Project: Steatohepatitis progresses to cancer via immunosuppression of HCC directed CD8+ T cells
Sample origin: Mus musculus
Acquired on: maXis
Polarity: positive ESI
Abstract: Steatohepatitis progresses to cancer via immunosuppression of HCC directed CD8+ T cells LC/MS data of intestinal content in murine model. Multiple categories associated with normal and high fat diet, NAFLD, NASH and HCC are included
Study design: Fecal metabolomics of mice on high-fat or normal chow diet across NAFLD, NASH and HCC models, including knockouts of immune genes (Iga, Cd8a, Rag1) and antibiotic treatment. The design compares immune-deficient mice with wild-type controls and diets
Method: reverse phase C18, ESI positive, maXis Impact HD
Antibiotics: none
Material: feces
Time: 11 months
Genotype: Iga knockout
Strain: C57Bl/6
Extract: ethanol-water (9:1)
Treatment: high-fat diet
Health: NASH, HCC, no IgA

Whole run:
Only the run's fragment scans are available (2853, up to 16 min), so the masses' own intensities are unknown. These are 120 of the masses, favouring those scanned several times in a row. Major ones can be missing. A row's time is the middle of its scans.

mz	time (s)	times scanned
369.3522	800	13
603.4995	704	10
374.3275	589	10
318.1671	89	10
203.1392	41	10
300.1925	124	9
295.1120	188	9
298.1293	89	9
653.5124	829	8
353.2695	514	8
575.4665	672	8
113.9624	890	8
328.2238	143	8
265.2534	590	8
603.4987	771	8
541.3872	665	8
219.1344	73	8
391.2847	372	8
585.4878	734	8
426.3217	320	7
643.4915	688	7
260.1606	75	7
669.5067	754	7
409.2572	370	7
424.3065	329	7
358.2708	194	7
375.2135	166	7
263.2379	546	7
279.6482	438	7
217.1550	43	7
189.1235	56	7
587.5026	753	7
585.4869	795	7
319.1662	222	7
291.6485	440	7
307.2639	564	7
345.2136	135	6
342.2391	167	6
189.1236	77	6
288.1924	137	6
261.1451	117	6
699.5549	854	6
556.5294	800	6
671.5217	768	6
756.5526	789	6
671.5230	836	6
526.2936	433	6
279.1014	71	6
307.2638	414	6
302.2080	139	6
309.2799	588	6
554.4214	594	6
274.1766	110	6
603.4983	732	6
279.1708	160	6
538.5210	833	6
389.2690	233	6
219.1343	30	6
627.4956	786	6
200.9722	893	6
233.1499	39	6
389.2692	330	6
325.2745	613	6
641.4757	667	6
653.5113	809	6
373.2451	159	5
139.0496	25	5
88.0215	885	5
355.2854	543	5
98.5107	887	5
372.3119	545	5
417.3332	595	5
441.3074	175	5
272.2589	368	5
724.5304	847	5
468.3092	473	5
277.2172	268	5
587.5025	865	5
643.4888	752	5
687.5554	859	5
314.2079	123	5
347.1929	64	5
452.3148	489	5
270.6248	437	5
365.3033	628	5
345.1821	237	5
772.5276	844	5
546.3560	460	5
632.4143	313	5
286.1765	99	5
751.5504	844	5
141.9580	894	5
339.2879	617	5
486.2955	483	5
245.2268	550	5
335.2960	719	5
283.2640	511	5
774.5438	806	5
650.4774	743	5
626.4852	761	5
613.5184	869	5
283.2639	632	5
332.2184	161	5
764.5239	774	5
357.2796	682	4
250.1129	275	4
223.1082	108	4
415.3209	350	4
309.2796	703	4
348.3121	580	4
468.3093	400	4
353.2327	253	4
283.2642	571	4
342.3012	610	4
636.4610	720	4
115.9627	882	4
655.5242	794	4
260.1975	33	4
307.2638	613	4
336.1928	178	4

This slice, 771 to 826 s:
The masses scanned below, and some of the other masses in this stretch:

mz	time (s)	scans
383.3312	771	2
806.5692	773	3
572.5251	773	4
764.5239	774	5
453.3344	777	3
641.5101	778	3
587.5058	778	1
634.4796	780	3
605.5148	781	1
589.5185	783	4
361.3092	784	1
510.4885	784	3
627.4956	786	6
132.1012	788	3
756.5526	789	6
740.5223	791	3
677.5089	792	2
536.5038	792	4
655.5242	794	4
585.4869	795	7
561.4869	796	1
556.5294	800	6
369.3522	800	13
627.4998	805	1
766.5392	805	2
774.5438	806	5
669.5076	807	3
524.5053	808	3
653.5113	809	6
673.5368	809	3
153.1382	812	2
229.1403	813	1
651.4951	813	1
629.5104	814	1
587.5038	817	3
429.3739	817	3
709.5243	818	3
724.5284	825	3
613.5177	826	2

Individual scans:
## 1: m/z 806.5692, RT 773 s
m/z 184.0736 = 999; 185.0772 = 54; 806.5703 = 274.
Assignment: [M+H]+ of PC 38:6, C46H80NO8P (rule-based lipid annotation).

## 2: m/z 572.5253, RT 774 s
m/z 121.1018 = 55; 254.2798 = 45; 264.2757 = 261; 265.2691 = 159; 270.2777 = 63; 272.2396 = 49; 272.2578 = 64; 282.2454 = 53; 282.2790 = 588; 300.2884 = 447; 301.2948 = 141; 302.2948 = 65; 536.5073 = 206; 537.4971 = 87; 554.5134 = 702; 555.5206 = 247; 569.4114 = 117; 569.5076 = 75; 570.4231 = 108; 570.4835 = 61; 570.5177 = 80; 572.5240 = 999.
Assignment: C34H70NO5+; most likely C34H69NO5 as [M+H]+. No structure assigned.
Peak assignments:
- m/z 270.2777 C17H36NO+
- m/z 272.2578 C16H34NO2+
- m/z 282.2790 C18H36NO+
- m/z 300.2884 C18H38NO2+
- m/z 554.5134 C34H68NO4+
- m/z 572.5240 C34H70NO5+ precursor

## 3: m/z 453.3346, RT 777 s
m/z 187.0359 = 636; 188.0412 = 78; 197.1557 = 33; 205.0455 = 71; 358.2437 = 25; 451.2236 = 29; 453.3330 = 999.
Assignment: Ion formula probably C30H45O3+. This scan alone may not settle the call.

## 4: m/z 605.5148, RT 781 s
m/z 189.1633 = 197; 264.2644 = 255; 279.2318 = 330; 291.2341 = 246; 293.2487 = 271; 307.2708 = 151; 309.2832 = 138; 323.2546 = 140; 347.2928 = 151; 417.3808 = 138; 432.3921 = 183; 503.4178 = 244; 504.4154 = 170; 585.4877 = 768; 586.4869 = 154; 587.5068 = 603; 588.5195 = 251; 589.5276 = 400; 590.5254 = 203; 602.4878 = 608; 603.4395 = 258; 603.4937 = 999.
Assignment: Ion formula probably C38H69O5+.

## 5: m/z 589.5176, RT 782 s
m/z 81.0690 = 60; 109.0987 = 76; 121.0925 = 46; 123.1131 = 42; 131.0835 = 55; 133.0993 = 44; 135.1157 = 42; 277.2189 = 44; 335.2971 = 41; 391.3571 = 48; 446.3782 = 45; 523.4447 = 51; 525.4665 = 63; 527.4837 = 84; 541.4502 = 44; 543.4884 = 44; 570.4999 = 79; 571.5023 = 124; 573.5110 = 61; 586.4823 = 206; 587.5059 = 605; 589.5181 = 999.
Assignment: Precursor loses H2O to 571.5023. Fragments with one fitting formula: 135.1157 C10H15+, 81.0690 C6H9+.

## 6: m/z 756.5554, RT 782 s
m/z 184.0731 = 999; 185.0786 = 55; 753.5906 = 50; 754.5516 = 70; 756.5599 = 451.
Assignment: [M+H]+ of PC 34:3, C42H78NO8P (rule-based lipid annotation).
Peak assignments:
- m/z 184.0731 C5H15NO4P+

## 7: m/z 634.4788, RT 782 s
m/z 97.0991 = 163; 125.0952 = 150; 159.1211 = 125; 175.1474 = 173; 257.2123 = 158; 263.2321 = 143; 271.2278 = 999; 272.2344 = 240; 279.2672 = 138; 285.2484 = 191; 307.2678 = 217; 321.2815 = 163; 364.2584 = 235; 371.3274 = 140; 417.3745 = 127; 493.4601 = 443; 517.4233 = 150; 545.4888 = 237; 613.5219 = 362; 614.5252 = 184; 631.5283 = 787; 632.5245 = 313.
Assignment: No annotation.

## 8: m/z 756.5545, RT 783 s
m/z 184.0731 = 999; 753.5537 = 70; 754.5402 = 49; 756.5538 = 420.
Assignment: phosphatidylcholine; PC 34:3; C42H78NO8P; [M+H]+.
Peak assignments:
- m/z 184.0731 C5H15NO4P+
- m/z 756.5538 C42H79NO8P+ precursor

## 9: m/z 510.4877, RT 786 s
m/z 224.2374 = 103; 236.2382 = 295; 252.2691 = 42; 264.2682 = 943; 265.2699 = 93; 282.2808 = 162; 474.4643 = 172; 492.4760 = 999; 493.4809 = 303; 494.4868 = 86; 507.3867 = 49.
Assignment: C32H64NO3+; most likely C32H63NO3 as [M+H]+. No structure assigned. This scan alone may not settle the call.
Peak assignments:
- m/z 224.2374 C15H30N+
- m/z 264.2682 C18H34N+
- m/z 474.4643 C32H60NO+
- m/z 492.4760 C32H62NO2+

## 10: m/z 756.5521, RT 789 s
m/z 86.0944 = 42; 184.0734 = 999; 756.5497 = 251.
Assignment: PC 34:3, C42H78NO8P, [M+H]+; phosphatidylcholine by its class-specific fragments.
Peak assignments:
- m/z 184.0734 C5H15NO4P+
- m/z 756.5497 C42H79NO8P+ precursor

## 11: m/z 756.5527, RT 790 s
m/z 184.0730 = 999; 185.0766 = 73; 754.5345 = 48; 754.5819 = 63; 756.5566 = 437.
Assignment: phosphatidylcholine; PC 34:3; C42H78NO8P; [M+H]+.
Peak assignments:
- m/z 184.0730 C5H15NO4P+
- m/z 756.5566 C42H79NO8P+ precursor

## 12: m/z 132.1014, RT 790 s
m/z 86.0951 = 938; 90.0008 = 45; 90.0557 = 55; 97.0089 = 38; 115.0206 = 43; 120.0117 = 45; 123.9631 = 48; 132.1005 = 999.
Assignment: C6H14NO2+; most likely C6H13NO2 as [M+H]+. No structure assigned. Likely class: Carboxylic acids and derivatives. This scan alone may not settle the call.
Peak assignments:
- m/z 86.0951 C5H12N+
- m/z 132.1005 C6H14NO2+ precursor
Ranked candidates for C6H13NO2 [M+H]+:
- Leucine, CC(C)CC(N)C(=O)O, p=0.39
- Isoleucine, CCC(C)C(N)C(=O)O, p=0.06
- other, p=0.55

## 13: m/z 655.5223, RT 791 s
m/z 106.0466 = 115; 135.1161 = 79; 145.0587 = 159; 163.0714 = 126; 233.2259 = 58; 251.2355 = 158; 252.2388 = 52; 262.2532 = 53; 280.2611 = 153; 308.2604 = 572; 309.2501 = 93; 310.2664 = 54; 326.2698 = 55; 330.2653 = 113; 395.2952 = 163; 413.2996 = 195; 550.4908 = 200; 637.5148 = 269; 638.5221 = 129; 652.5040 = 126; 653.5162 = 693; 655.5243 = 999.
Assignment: Ion formula probably C37H71N2O7+. This scan alone may not settle the call.

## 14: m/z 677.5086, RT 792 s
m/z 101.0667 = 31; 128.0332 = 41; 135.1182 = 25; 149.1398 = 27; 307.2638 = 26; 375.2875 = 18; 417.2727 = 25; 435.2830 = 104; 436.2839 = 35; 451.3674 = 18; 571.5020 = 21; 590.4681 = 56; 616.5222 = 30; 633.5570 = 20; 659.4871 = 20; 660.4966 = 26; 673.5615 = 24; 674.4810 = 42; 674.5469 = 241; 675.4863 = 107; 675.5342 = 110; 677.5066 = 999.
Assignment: The ion is C37H70N2NaO7+. Another ion of the same compound would help confirm this.

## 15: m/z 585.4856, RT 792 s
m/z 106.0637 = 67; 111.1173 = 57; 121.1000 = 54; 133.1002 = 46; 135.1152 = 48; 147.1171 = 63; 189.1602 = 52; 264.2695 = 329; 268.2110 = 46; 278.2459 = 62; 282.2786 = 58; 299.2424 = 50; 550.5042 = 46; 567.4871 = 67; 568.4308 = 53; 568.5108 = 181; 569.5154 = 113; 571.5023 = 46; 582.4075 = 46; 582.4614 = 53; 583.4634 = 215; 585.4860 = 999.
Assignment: Ion formula probably C38H65O4+. This scan alone may not settle the call.

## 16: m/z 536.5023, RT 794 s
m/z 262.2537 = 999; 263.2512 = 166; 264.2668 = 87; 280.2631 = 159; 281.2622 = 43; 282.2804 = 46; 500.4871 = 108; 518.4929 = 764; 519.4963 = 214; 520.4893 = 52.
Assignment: The ion is C34H66NO3+. This scan alone may not settle the call.

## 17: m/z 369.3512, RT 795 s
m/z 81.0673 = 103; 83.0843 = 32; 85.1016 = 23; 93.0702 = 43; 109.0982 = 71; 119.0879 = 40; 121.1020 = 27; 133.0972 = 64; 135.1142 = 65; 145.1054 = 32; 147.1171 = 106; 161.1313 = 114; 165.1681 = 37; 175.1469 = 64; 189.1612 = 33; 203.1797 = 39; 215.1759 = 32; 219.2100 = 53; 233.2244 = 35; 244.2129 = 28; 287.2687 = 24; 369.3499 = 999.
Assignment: The ion is C27H45+.

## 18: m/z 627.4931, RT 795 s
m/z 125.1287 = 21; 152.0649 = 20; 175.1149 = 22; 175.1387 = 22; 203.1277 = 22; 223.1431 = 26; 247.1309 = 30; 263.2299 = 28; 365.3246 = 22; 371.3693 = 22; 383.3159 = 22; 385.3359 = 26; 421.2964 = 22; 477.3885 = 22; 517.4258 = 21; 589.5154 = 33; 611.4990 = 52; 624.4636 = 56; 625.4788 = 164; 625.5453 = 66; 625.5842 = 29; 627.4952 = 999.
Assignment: Ion formula probably C38H68NaO5+. Another ion of the same compound would help confirm this.

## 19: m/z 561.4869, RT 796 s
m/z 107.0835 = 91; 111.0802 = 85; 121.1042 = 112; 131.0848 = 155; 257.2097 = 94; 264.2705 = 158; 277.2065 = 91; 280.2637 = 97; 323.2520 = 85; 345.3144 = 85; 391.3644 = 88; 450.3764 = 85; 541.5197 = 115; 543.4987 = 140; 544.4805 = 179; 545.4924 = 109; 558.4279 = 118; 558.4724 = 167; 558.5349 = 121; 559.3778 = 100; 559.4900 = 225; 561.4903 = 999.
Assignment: Fragments with one fitting formula: 131.0848 C10H11+, 111.0802 C7H11O+.

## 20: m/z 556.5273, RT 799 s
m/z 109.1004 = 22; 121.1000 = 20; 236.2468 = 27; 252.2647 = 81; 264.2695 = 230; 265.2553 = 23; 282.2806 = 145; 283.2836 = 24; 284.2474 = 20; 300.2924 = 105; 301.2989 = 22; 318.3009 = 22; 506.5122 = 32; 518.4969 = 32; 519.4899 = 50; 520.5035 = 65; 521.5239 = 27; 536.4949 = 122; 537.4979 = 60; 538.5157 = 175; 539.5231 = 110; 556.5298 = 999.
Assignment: Ion formula probably C34H70NO4+. This scan alone may not settle the call.

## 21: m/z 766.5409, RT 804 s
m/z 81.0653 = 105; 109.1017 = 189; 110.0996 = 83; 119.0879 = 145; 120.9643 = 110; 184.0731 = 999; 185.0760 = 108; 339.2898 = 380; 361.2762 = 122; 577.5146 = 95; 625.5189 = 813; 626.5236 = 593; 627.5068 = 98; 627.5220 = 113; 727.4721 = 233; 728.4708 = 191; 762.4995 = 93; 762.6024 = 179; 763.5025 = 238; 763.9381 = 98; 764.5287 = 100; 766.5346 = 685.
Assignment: The ion is C43H77NO8P+. Likely class: Glycerophospholipids.
Peak assignments:
- m/z 109.1017 C8H13+
- m/z 184.0731 C5H15NO4P+
- m/z 339.2898 C24H37N+•
- m/z 361.2762 C26H35N+•
- m/z 577.5146 C37H69O4+
- m/z 625.5189 C41H69O4+
- m/z 626.5236 C37H73NO4P+
- m/z 627.5068 C37H72O5P+

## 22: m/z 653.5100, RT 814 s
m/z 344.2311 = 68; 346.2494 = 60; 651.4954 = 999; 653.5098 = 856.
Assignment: Ion formula probably C40H70NaO5+. Another ion of the same compound would help confirm this.

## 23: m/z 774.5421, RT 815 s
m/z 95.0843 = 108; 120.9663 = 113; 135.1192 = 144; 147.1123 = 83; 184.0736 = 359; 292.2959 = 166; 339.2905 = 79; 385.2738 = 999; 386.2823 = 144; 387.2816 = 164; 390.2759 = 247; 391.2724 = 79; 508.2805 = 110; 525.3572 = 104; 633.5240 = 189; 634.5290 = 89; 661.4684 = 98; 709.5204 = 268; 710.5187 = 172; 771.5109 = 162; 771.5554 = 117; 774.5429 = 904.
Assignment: The ion is C45H77NO7P+. Likely class: Glycerophospholipids.
Peak assignments:
- m/z 95.0843 C7H11+
- m/z 385.2738 C25H37O3+
- m/z 386.2823 C28H36N+
- m/z 508.2805 C27H43NO6P+
- m/z 633.5240 C43H69O3+
- m/z 710.5187 C41H75O7P+•
- m/z 774.5429 C45H77NO7P+ precursor

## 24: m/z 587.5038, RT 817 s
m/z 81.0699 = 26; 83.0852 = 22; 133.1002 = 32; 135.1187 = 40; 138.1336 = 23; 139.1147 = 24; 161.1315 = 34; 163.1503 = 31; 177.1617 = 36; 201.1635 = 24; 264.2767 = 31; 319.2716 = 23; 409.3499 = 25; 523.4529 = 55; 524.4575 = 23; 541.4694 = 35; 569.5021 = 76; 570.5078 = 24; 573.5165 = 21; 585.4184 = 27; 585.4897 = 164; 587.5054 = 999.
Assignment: Fragments with one fitting formula: 161.1315 C12H17+, 133.1002 C10H13+, 83.0852 C6H11+, 81.0699 C6H9+.

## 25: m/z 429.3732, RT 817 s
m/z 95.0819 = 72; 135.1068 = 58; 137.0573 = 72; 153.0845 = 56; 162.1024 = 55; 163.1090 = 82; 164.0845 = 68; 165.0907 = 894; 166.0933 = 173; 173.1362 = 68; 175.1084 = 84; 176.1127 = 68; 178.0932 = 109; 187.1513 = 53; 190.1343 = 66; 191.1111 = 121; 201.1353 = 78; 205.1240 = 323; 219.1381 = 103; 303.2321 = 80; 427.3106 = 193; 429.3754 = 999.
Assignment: Fragments with one fitting formula: 165.0907 C10H13O2+.

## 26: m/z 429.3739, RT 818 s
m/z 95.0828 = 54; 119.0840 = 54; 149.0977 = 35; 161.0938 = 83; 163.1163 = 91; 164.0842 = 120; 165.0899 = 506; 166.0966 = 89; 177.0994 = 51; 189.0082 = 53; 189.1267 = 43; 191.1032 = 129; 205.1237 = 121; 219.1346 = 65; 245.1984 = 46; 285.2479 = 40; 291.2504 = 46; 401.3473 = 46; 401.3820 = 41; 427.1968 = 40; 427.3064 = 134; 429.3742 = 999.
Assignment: Fragments with one fitting formula: 166.0966 C8H12N3O+.

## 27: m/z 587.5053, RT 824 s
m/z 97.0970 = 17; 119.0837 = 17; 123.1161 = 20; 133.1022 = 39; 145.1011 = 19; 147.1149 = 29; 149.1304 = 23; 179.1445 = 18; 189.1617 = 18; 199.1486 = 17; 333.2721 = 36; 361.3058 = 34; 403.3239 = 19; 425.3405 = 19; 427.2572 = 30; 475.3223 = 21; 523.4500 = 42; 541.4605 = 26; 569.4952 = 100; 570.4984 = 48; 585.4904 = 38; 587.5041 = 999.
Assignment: Ion formula probably C38H67O4+.

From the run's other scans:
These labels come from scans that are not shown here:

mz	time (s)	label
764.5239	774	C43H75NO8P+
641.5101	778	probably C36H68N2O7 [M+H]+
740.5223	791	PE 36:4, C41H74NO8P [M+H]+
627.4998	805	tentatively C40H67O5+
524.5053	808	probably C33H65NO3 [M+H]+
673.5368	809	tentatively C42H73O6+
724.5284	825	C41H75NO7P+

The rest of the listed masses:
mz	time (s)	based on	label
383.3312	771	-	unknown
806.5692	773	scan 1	PC 38:6, C46H80NO8P [M+H]+
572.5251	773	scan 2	probably C34H69NO5 [M+H]+
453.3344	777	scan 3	tentatively C30H45O3+
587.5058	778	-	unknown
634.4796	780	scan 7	unknown
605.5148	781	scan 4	tentatively C38H69O5+
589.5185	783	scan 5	unknown
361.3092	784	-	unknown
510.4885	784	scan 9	probably C32H63NO3 [M+H]+
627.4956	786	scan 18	tentatively C38H68NaO5+
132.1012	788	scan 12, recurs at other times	probably C6H13NO2 [M+H]+ (perhaps background, or a peak's tail)
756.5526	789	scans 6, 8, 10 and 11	PC 34:3, C42H78NO8P [M+H]+
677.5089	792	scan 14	probably C37H70N2NaO7+
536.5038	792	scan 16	probably C34H66NO3+
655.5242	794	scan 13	tentatively C37H71N2O7+
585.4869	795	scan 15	tentatively C38H65O4+
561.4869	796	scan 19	unknown
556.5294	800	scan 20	tentatively C34H70NO4+
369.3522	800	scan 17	probably C27H45+
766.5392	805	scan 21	C43H77NO8P+
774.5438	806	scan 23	C45H77NO7P+
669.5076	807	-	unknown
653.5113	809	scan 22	tentatively C40H70NaO5+
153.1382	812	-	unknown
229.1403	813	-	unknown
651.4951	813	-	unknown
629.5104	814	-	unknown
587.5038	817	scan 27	tentatively C38H67O4+
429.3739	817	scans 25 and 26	unknown
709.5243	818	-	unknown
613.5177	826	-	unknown